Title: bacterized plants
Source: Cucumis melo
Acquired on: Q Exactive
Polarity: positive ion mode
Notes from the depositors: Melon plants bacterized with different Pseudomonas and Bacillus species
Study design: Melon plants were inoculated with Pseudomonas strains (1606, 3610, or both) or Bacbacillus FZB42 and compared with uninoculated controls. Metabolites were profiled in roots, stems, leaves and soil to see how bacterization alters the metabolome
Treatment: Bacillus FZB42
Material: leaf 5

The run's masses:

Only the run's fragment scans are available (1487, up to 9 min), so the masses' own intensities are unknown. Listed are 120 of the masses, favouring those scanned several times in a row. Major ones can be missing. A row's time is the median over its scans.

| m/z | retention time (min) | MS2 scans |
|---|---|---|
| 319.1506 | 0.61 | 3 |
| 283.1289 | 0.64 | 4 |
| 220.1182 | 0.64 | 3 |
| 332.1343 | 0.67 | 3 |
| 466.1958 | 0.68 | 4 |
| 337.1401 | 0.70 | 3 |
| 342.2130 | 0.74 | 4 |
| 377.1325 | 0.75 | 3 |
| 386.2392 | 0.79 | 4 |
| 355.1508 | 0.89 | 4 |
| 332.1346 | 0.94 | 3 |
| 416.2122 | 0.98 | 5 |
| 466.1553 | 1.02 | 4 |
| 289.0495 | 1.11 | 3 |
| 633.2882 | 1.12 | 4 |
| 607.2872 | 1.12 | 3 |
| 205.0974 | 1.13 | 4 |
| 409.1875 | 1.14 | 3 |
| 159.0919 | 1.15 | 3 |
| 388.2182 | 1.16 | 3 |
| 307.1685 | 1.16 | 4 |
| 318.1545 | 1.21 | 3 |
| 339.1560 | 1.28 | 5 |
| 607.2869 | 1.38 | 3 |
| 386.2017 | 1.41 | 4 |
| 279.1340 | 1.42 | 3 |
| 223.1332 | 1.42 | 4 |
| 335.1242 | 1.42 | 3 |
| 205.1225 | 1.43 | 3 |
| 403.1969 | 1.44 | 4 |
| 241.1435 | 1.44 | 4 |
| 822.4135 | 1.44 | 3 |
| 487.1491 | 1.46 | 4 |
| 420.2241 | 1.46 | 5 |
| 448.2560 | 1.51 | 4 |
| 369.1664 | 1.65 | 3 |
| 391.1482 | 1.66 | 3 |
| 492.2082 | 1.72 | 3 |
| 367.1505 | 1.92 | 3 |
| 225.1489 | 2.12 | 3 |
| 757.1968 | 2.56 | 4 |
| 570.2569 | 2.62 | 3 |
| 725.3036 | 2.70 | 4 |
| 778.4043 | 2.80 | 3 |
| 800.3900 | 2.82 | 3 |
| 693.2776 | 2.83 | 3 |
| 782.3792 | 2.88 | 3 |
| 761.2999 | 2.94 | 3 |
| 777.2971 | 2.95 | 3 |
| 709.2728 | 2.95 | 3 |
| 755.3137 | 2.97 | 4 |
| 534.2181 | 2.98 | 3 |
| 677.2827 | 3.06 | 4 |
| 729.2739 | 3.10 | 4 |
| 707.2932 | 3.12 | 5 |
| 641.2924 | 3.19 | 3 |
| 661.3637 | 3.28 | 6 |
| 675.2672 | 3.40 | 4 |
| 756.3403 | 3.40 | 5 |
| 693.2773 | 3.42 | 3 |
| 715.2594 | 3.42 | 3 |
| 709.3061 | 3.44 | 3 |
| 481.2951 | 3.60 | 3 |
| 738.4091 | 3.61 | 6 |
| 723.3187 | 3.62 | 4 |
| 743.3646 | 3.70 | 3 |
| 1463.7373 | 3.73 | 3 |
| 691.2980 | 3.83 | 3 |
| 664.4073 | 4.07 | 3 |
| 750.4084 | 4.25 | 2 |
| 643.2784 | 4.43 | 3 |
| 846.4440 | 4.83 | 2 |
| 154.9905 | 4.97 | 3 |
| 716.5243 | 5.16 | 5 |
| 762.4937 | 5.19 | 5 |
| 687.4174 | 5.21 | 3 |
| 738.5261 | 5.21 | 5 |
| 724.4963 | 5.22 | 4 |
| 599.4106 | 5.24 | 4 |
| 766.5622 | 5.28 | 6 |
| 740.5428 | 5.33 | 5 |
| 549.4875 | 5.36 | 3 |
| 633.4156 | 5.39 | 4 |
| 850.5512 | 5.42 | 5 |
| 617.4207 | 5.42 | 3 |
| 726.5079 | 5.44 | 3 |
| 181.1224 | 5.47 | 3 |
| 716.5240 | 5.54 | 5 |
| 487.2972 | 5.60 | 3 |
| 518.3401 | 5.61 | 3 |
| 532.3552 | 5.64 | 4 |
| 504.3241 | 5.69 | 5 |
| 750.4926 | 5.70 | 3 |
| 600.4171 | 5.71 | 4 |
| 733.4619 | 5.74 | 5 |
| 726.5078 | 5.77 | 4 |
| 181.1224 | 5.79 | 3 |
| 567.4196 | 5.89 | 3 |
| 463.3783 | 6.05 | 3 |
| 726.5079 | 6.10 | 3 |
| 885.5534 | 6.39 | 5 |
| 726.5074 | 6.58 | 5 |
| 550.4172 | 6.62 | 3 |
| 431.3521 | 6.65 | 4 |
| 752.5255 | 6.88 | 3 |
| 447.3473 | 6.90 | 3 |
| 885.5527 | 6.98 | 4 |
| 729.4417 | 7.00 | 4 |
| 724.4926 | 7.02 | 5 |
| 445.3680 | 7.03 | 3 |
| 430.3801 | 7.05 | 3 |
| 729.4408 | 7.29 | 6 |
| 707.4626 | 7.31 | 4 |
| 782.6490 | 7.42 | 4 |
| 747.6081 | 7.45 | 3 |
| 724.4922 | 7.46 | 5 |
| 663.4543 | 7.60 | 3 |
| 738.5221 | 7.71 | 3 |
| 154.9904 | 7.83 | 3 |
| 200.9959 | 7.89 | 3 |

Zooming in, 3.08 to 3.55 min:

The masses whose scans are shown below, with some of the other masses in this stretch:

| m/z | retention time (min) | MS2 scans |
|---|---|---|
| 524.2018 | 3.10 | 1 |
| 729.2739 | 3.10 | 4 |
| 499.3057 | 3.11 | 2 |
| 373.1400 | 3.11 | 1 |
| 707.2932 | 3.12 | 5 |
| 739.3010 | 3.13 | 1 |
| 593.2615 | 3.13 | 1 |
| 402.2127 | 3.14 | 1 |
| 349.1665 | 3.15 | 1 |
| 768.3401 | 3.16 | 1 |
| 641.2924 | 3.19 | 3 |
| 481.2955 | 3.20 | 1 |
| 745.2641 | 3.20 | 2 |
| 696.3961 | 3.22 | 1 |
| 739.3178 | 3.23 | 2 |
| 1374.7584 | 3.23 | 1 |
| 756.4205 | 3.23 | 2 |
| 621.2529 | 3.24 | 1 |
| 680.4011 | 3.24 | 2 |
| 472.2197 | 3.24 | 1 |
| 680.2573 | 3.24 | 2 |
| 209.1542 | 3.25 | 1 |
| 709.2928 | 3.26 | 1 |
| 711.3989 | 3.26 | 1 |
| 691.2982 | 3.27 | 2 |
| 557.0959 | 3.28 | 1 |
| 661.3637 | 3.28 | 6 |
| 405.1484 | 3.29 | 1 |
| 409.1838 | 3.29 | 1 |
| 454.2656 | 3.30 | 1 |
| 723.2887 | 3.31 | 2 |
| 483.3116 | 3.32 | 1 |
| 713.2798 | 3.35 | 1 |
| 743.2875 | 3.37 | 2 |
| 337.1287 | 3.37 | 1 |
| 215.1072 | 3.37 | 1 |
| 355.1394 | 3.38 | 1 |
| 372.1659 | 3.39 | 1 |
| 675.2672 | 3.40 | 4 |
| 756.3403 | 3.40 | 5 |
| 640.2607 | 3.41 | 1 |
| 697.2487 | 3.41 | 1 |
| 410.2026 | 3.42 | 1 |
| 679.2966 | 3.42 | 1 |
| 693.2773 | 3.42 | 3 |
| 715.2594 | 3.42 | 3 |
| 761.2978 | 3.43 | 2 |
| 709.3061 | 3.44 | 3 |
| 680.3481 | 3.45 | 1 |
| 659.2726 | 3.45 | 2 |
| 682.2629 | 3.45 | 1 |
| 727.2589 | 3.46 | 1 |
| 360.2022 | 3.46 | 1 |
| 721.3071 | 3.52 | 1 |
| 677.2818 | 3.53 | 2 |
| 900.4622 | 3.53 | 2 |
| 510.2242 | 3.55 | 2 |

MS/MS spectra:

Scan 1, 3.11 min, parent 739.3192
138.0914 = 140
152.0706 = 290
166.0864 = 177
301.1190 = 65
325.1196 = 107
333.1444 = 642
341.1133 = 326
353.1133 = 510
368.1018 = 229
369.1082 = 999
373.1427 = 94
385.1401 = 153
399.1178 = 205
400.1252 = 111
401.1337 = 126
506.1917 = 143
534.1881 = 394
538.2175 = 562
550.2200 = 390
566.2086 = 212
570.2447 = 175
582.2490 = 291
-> By mass alone: 152.0706 C8H10NO2+, 138.0914 C8H12NO+.

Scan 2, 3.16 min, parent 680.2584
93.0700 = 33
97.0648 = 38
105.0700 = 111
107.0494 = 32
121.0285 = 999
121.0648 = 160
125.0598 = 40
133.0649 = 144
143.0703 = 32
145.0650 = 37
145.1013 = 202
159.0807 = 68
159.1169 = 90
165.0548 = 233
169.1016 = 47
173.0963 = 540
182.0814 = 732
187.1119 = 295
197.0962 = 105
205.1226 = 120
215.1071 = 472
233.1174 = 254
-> By mass alone: 159.1169 C12H15+, 145.1013 C11H13+, 121.0648 C8H9O+, 105.0700 C8H9+.

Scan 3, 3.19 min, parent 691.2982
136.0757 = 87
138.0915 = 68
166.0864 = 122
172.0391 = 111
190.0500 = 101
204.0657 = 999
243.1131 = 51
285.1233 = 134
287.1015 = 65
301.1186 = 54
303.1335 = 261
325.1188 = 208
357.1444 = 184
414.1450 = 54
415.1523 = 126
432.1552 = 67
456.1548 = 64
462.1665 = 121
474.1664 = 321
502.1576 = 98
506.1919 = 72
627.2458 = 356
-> Tentative formulas, best first: C37H47N4O5S2+ 0.27. By mass alone: 166.0864 C9H12NO2+, 138.0915 C8H12NO+, 136.0757 C8H10NO+.

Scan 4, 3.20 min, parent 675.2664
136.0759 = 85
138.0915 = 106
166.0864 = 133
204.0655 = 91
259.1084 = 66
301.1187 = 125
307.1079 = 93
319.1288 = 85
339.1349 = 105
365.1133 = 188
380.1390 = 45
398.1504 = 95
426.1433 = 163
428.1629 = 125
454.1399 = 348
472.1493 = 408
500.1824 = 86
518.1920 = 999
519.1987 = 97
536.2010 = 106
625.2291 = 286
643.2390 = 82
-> Likely formula C35H38N4O10 ([M+H]+, ion C35H39N4O10+). Class: Tetrapyrroles and derivatives.
Peak assignments: 136.0759 C8H10NO+ | 138.0915 C8H12NO+ | 166.0864 C9H12NO2+ | 204.0655 C11H10NO3+ | 259.1084 C14H15N2O3+ | 301.1187 C16H17N2O4+ | 307.1079 C18H15N2O3+ | 319.1288 C16H19N2O5+ | 339.1349 C19H19N2O4+ | 365.1133 C20H17N2O5+ | 380.1390 C24H18N3O2+ | 398.1504 C24H20N3O3+ | 426.1433 C22H22N2O7+• | 428.1629 C27H24O5+• | 454.1399 C26H20N3O5+ | 472.1493 C26H22N3O6+ | 500.1824 C28H26N3O6+ | 518.1920 C28H28N3O7+ | 519.1987 C25H31N2O10+ | 625.2291 C34H33N4O8+ | 643.2390 C34H35N4O9+ (CH4O lost)

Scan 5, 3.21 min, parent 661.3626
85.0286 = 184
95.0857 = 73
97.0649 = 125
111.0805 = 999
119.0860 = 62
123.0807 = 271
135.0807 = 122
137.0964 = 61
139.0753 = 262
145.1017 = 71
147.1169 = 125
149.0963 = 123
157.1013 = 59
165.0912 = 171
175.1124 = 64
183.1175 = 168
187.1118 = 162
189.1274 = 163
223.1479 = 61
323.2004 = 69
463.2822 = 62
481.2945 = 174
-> Tentative formulas, best first: C33H57O11S+ 0.15. By mass alone: 165.0912 C10H13O2+, 157.1013 C12H13+, 149.0963 C10H13O+, 147.1169 C11H15+, 145.1017 C11H13+, 137.0964 C9H13O+, 135.0807 C9H11O+, 123.0807 C8H11O+, 119.0860 C9H11+, 111.0805 C7H11O+, 97.0649 C6H9O+, 95.0857 C7H11+, 85.0286 C4H5O2+.

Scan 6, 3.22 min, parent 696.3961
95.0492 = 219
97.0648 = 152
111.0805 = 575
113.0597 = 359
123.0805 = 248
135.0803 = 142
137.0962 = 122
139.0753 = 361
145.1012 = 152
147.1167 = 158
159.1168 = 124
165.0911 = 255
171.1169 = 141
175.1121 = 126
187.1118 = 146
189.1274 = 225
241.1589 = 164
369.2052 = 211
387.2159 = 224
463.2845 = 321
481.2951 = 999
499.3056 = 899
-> Tentative: arvenin III (C36H54O12, [M+NH4]+), CC(C)(O)C=CC(=O)C(C)(O)C1C(O)CC2(C)C3CC=C4C(CC(OC5OC(CO)C(O)C(O)C5O)C(=O)C4(C)C)C3(C)C(=O)CC12C, or a close isomer. (Lipids and lipid-like molecules > Steroids and steroid derivatives).
Peak assignments: 95.0492 C6H7O+ | 97.0648 C6H9O+ | 111.0805 C7H11O+ | 113.0597 C6H9O2+ | 123.0805 C8H11O+ | 135.0803 C9H11O+ | 137.0962 C9H13O+ | 139.0753 C8H11O2+ | 145.1012 C11H13+ | 147.1167 C11H15+ | 159.1168 C12H15+ | 171.1169 C13H15+ | 175.1121 C12H15O+ | 187.1118 C13H15O+ | 189.1274 C13H17O+ | 241.1589 C17H21O+ | 369.2052 C23H29O4+ | 387.2159 C23H31O5+ | 499.3056 C30H43O6+

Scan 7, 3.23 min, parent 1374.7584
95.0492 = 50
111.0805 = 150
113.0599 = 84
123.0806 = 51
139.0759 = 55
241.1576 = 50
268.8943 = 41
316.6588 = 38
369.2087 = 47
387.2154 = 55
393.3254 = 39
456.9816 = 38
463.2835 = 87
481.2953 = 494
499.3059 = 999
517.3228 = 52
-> Appears at about the same time as scan 6, and together they fit one molecule, C36H54O12, as [M+NH4]+ there and [2M+NH4]+ here. That would make the ion C72H112NO24+.
Peak assignments: 95.0492 C6H7O+ | 111.0805 C7H11O+ | 113.0599 C6H9O2+ | 123.0806 C8H11O+ | 139.0759 C8H11O2+ | 463.2835 C30H39O4+ | 481.2953 C30H41O5+ | 499.3059 C30H43O6+ | 517.3228 C23H49O12+

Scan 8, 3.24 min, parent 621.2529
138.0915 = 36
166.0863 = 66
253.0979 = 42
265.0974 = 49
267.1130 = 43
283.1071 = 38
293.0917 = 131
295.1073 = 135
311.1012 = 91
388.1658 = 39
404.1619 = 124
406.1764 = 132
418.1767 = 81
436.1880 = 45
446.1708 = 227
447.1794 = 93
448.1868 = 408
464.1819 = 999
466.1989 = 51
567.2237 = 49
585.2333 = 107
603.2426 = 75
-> C31H32F3N8O3+ fits the precursor's mass; [M+H]+ of C31H31F3N8O3. Structure not assigned.
Peak assignments: 166.0863 C9H12NO2+ | 406.1764 C24H20N7+ | 446.1708 C26H21F3N4+• | 447.1794 C26H22F3N4+ | 448.1868 C26H23F3N4+• | 567.2237 C31H26F3N8+ (3 H2O lost) | 585.2333 C31H28F3N8O+ (2 H2O lost) | 603.2426 C31H30F3N8O2+ (H2O lost)

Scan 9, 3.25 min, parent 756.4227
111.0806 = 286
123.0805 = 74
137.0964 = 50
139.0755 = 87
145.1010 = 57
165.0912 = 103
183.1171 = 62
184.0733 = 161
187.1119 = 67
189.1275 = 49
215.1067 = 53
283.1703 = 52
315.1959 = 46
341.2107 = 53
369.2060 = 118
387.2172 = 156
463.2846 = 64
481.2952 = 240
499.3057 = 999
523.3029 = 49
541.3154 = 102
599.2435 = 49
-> Tentative formulas, best first: C44H58N3O8+ 0.11. By mass alone: 165.0912 C10H13O2+, 145.1010 C11H13+, 139.0755 C8H11O2+, 123.0805 C8H11O+, 111.0806 C7H11O+.

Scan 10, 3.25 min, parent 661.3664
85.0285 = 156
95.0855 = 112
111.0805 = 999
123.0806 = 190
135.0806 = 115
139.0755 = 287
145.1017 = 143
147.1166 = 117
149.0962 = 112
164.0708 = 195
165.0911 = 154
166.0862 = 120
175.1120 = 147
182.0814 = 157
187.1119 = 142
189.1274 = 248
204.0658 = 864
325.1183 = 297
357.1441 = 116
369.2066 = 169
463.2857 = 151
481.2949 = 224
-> By mass alone: 149.0962 C10H13O+, 147.1166 C11H15+, 145.1017 C11H13+, 139.0755 C8H11O2+, 135.0806 C9H11O+, 123.0806 C8H11O+, 111.0805 C7H11O+, 95.0855 C7H11+, 85.0285 C4H5O2+.

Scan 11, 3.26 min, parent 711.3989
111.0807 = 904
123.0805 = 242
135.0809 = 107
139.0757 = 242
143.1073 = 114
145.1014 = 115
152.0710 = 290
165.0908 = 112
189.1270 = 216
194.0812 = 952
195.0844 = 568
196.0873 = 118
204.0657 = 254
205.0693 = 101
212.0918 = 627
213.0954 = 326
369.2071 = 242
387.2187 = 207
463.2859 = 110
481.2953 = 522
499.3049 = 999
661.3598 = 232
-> By mass alone: 152.0710 C8H10NO2+, 145.1014 C11H13+, 143.1073 C8H15O2+, 139.0757 C8H11O2+, 135.0809 C9H11O+, 123.0805 C8H11O+, 111.0807 C7H11O+.

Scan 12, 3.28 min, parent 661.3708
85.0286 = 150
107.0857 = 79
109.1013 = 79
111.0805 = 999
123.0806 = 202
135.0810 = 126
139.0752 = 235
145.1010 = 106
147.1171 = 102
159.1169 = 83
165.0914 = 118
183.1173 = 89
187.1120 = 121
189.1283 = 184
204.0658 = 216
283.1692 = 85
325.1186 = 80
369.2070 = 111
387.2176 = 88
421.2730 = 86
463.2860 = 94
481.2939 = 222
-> Tentative formulas, best first: C35H53N2O10+ 0.27. By mass alone: 165.0914 C10H13O2+, 159.1169 C12H15+, 147.1171 C11H15+, 145.1010 C11H13+, 135.0810 C9H11O+, 123.0806 C8H11O+, 111.0805 C7H11O+, 109.1013 C8H13+, 107.0857 C8H11+, 85.0286 C4H5O2+.

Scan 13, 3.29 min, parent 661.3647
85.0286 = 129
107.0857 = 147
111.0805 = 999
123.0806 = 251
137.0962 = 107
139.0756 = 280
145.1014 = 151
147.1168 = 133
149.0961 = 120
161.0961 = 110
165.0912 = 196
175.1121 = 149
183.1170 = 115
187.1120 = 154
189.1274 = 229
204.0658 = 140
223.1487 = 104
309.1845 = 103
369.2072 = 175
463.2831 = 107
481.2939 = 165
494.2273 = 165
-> Tentative formulas, best first: C42H49N2O5+ 0.22. By mass alone: 149.0961 C10H13O+, 147.1168 C11H15+, 145.1014 C11H13+, 139.0756 C8H11O2+, 137.0962 C9H13O+, 123.0806 C8H11O+, 111.0805 C7H11O+, 107.0857 C8H11+, 85.0286 C4H5O2+.

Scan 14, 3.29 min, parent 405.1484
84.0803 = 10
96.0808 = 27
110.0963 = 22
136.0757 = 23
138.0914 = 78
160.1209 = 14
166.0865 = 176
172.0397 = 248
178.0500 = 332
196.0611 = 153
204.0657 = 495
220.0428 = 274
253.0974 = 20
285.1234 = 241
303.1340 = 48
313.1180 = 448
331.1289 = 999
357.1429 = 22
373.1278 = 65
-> Tentative formulas, best first: C20H25N2O5S+ 0.87. The first would be C20H24N2O5S as [M+H]+. Assuming C20H25N2O5S+: fragments: 331.1289 C17H19N2O5+, 313.1180 C17H17N2O4+, 303.1340 C16H19N2O4+, 285.1234 C16H17N2O3+, 220.0428 C11H10NO2S+, 204.0657 C11H10NO3+, 196.0611 C9H10NO4+, 178.0500 C9H8NO3+, 172.0397 C10H6NO2+, 166.0865 C9H12NO2+, 138.0914 C8H12NO+.

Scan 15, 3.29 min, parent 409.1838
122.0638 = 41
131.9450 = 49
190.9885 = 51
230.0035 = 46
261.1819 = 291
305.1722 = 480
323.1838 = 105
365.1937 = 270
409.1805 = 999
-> Tentative formulas, best first: C19H30NaO8+ 0.55. The first would be C19H30O8 as [M+Na]+. Assuming C19H30NaO8+: fragments: 365.1937 C18H30NaO6+, 323.1838 C16H28NaO5+, 305.1722 C16H26NaO4+, 261.1819 C15H26NaO2+. Precursor loses CO2 to 365.1937, C3H2O3 to 323.1838.

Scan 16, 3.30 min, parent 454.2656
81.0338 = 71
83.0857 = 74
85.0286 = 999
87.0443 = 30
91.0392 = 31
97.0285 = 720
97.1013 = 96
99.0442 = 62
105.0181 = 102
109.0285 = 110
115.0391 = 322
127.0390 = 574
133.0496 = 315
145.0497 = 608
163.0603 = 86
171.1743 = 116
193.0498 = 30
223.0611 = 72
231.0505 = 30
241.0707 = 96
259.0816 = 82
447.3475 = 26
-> Likely formula C20H36O10 ([M+NH4]+, ion C20H40NO10+).
Peak assignments: 81.0338 C5H5O+ | 83.0857 C6H11+ | 85.0286 C4H5O2+ | 97.0285 C5H5O2+ | 97.1013 C7H13+ | 99.0442 C5H7O2+ | 105.0181 C3H5O4+ | 109.0285 C6H5O2+ | 115.0391 C5H7O3+ | 127.0390 C6H7O3+ | 133.0496 C5H9O4+ | 145.0497 C6H9O4+ | 163.0603 C6H11O5+ | 171.1743 C11H23O+ | 223.0611 C11H11O5+ | 241.0707 C11H13O6+

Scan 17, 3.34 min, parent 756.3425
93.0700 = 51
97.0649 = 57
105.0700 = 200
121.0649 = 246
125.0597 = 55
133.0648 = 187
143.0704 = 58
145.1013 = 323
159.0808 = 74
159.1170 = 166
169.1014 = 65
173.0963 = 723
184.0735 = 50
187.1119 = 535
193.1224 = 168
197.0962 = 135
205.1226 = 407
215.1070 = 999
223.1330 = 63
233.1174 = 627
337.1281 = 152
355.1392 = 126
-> Best ion formula, uncertain: C36H54NO16+.
Peak assignments: 93.0700 C7H9+ | 97.0649 C6H9O+ | 105.0700 C8H9+ | 121.0649 C8H9O+ | 125.0597 C7H9O2+ | 133.0648 C9H9O+ | 143.0704 C7H11O3+ | 145.1013 C11H13+ | 159.0808 C11H11O+ | 159.1170 C12H15+ | 169.1014 C13H13+ | 173.0963 C12H13O+ | 187.1119 C13H15O+ | 193.1224 C12H17O2+ | 197.0962 C14H13O+ | 205.1226 C13H17O2+ | 215.1070 C14H15O2+ | 223.1330 C13H19O3+ | 233.1174 C14H17O3+ | 337.1281 C17H21O7+ | 355.1392 C17H23O8+

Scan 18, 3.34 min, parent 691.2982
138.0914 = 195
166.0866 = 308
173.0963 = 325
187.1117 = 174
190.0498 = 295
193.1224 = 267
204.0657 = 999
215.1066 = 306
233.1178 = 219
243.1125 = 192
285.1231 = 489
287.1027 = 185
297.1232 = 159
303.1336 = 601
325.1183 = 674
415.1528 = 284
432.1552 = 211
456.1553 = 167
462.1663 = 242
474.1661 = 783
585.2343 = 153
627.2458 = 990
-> Tentative formulas, best first: C37H47N4O5S2+ 0.26. By mass alone: 166.0866 C9H12NO2+, 138.0914 C8H12NO+.

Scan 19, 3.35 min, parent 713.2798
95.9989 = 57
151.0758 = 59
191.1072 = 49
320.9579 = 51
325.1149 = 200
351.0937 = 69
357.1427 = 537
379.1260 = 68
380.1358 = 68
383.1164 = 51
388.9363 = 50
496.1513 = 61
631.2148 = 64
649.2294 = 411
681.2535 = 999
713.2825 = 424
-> Possibly a dimer of the ion at 357.1427. Precursor loses CH4O to 681.2535. By mass alone: 151.0758 C9H11O2+.

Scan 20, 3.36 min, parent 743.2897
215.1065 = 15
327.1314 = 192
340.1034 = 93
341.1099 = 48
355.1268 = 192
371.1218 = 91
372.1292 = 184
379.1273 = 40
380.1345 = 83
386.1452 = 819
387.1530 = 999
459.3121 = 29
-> Best ion formula, uncertain: C36H48NaO15+. Another ion of the same compound would help confirm this.

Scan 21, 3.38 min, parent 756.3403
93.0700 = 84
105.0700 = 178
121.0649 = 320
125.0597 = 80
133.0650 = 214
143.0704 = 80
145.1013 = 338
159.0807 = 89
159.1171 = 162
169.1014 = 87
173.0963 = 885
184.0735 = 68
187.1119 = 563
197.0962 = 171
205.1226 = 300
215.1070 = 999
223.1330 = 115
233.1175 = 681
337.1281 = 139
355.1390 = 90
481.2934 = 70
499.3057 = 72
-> Tentative formulas, best first: C31H54N3O18+ 0.34. By mass alone: 169.1014 C13H13+, 159.1171 C12H15+, 145.1013 C11H13+, 143.0704 C7H11O3+, 125.0597 C7H9O2+, 121.0649 C8H9O+, 105.0700 C8H9+, 93.0700 C7H9+.

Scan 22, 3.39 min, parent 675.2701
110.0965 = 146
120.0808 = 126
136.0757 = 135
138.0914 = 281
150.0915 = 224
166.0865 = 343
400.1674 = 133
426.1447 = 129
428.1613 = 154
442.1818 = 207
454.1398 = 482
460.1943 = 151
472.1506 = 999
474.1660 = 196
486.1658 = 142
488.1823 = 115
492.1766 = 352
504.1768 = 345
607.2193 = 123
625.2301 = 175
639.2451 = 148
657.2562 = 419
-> Likely formula C35H38N4O10 ([M+H]+, ion C35H39N4O10+). Class: Tetrapyrroles and derivatives.
Peak assignments: 110.0965 C7H12N+ | 120.0808 C8H10N+ | 136.0757 C8H10NO+ | 138.0914 C8H12NO+ | 150.0915 C9H12NO+ | 166.0865 C9H12NO2+ | 426.1447 C25H20N3O4+ | 428.1613 C25H22N3O4+ | 442.1818 C19H28N3O9+ | 454.1398 C26H20N3O5+ | 472.1506 C26H22N3O6+ | 474.1660 C26H24N3O6+ | 486.1658 C27H24N3O6+ | 488.1823 C27H26N3O6+ | 492.1766 C26H26N3O7+ | 504.1768 C27H26N3O7+ | 607.2193 C34H31N4O7+ | 625.2301 C34H33N4O8+ | 639.2451 C35H35N4O8+ (2 H2O lost) | 657.2562 C35H37N4O9+ (H2O lost)

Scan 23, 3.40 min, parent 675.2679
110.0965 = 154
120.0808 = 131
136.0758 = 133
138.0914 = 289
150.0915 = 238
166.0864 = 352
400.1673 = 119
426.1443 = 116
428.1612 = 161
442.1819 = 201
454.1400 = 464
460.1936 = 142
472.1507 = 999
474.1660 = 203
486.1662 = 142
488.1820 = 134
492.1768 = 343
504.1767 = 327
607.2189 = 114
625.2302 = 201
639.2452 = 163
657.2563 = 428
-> Likely formula C35H38N4O10 ([M+H]+, ion C35H39N4O10+). Class: Tetrapyrroles and derivatives.
Peak assignments: 110.0965 C7H12N+ | 120.0808 C8H10N+ | 136.0758 C8H10NO+ | 138.0914 C8H12NO+ | 150.0915 C9H12NO+ | 166.0864 C9H12NO2+ | 426.1443 C25H20N3O4+ | 428.1612 C25H22N3O4+ | 442.1819 C19H28N3O9+ | 454.1400 C26H20N3O5+ | 460.1936 C19H30N3O10+ | 472.1507 C26H22N3O6+ | 474.1660 C26H24N3O6+ | 486.1662 C27H24N3O6+ | 488.1820 C27H26N3O6+ | 492.1768 C26H26N3O7+ | 504.1767 C27H26N3O7+ | 607.2189 C34H31N4O7+ | 625.2302 C34H33N4O8+ | 639.2452 C35H35N4O8+ (2 H2O lost) | 657.2563 C35H37N4O9+ (H2O lost)

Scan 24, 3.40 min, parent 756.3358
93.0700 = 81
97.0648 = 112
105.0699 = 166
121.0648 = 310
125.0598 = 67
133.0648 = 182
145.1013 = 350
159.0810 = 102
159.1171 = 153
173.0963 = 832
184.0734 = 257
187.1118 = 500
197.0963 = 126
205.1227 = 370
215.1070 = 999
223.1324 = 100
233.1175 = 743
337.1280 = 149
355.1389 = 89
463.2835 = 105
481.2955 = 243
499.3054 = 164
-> Tentative formulas, best first: C41H51NNaO11+ 0.23. By mass alone: 159.1171 C12H15+, 145.1013 C11H13+, 125.0598 C7H9O2+, 121.0648 C8H9O+, 105.0699 C8H9+, 97.0648 C6H9O+, 93.0700 C7H9+.

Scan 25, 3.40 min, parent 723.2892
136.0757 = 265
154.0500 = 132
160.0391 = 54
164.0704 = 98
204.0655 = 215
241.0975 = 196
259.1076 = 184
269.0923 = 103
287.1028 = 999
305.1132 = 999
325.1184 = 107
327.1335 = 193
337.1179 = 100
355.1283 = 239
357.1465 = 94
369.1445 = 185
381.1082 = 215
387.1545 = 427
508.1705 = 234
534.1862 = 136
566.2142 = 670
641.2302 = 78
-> By mass alone: 154.0500 C7H8NO3+, 136.0757 C8H10NO+.

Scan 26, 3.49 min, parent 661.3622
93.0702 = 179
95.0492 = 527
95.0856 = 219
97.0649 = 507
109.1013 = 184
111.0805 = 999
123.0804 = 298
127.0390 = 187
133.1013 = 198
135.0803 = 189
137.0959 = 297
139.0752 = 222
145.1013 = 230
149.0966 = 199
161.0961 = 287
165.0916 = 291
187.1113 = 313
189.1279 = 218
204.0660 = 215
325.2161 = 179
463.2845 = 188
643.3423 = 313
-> Likely formula C36H52O11 ([M+H]+, ion C36H53O11+). Class: Steroids and steroid derivatives.
Peak assignments: 93.0702 C7H9+ | 95.0492 C6H7O+ | 95.0856 C7H11+ | 97.0649 C6H9O+ | 109.1013 C8H13+ | 111.0805 C7H11O+ | 123.0804 C8H11O+ | 127.0390 C6H7O3+ | 133.1013 C10H13+ | 135.0803 C9H11O+ | 137.0959 C9H13O+ | 139.0752 C8H11O2+ | 145.1013 C11H13+ | 149.0966 C10H13O+ | 161.0961 C11H13O+ | 165.0916 C10H13O2+ | 187.1113 C13H15O+ | 189.1279 C13H17O+ | 325.2161 C22H29O2+ | 463.2845 C30H39O4+

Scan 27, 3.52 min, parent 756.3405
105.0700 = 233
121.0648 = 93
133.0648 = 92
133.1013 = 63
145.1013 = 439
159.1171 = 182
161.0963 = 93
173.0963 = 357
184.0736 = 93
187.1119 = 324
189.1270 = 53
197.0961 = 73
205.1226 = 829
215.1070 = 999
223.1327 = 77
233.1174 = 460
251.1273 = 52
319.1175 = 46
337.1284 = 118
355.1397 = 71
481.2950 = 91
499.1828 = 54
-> Best ion formula, uncertain: C36H54NO16+.
Peak assignments: 105.0700 C8H9+ | 121.0648 C8H9O+ | 133.0648 C9H9O+ | 133.1013 C10H13+ | 145.1013 C11H13+ | 159.1171 C12H15+ | 161.0963 C11H13O+ | 173.0963 C12H13O+ | 187.1119 C13H15O+ | 189.1270 C13H17O+ | 197.0961 C14H13O+ | 205.1226 C13H17O2+ | 215.1070 C14H15O2+ | 223.1327 C13H19O3+ | 233.1174 C14H17O3+ | 251.1273 C14H19O4+ | 319.1175 C17H19O6+ | 337.1284 C17H21O7+ | 355.1397 C17H23O8+ | 481.2950 C30H41O5+ | 499.1828 C23H31O12+

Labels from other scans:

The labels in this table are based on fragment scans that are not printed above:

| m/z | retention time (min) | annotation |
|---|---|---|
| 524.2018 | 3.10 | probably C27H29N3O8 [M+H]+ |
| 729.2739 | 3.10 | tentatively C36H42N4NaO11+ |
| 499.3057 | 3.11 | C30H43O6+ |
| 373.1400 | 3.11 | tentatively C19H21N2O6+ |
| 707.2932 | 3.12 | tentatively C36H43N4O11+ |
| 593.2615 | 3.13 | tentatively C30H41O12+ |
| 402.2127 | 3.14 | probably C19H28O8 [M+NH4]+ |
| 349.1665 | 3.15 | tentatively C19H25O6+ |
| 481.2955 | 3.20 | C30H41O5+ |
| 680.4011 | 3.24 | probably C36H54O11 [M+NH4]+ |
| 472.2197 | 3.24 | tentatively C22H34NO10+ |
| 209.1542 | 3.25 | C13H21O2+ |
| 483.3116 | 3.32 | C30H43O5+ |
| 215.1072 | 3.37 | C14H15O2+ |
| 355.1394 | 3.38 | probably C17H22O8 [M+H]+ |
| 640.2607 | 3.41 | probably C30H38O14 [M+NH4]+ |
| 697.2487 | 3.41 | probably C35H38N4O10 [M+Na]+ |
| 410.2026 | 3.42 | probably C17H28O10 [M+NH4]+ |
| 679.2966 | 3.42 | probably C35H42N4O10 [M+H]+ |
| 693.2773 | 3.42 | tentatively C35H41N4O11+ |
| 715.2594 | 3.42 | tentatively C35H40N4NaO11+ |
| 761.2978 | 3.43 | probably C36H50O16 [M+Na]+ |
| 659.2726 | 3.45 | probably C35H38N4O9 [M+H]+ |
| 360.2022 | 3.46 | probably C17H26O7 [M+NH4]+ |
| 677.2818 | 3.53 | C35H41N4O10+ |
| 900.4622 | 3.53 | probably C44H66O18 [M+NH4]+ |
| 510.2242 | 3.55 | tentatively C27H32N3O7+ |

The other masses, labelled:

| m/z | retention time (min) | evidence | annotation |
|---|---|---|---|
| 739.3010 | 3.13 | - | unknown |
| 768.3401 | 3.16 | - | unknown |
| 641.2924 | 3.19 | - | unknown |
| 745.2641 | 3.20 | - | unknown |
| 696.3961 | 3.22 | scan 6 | tentatively arvenin III or an isomer, C36H54O12 [M+NH4]+ |
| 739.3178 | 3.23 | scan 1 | unknown |
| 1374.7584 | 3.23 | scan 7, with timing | probably [2M+NH4]+ of the molecule that gives 696.3961 (tentatively arvenin III or an isomer) |
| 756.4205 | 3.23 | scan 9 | unknown |
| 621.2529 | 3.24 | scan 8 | probably C31H31F3N8O3 [M+H]+ |
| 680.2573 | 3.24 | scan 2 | unknown |
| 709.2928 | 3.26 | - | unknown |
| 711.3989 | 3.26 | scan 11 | unknown |
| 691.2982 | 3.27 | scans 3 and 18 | unknown |
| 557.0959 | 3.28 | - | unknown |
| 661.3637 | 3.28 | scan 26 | probably C36H52O11 [M+H]+ |
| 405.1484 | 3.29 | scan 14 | unknown |
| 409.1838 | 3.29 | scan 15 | unknown |
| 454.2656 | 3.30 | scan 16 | probably C20H36O10 [M+NH4]+ |
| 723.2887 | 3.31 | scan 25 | unknown |
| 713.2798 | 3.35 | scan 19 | unknown |
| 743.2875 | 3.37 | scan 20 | tentatively C36H48NaO15+ |
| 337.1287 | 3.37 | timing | probably [M+H-H2O]+ of the molecule that gives 355.1394 (C17H22O8) |
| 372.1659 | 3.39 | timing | probably [M+NH4]+ of the molecule that gives 355.1394 (C17H22O8) |
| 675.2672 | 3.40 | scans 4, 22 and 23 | probably C35H38N4O10 [M+H]+ |
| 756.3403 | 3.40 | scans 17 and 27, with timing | probably [M+NH4]+ of the molecule that gives 761.2978 (C36H50O16) |
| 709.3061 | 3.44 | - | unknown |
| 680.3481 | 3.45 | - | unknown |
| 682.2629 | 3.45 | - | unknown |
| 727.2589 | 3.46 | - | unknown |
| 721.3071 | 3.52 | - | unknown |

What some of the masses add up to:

- At 3.22 min, 2 masses probably come from one molecule, tentatively arvenin III or an isomer (C36H54O12): 696.3961 [M+NH4]+ and 1374.7584 [2M+NH4]+.
- At 3.38 min, 3 masses probably come from one molecule, C17H22O8: 355.1394 [M+H]+, 372.1659 [M+NH4]+ and 337.1287 [M+H-H2O]+.
- At 3.43 min, 2 masses probably come from one molecule, C36H50O16: 761.2978 [M+Na]+ and 756.3403 [M+NH4]+.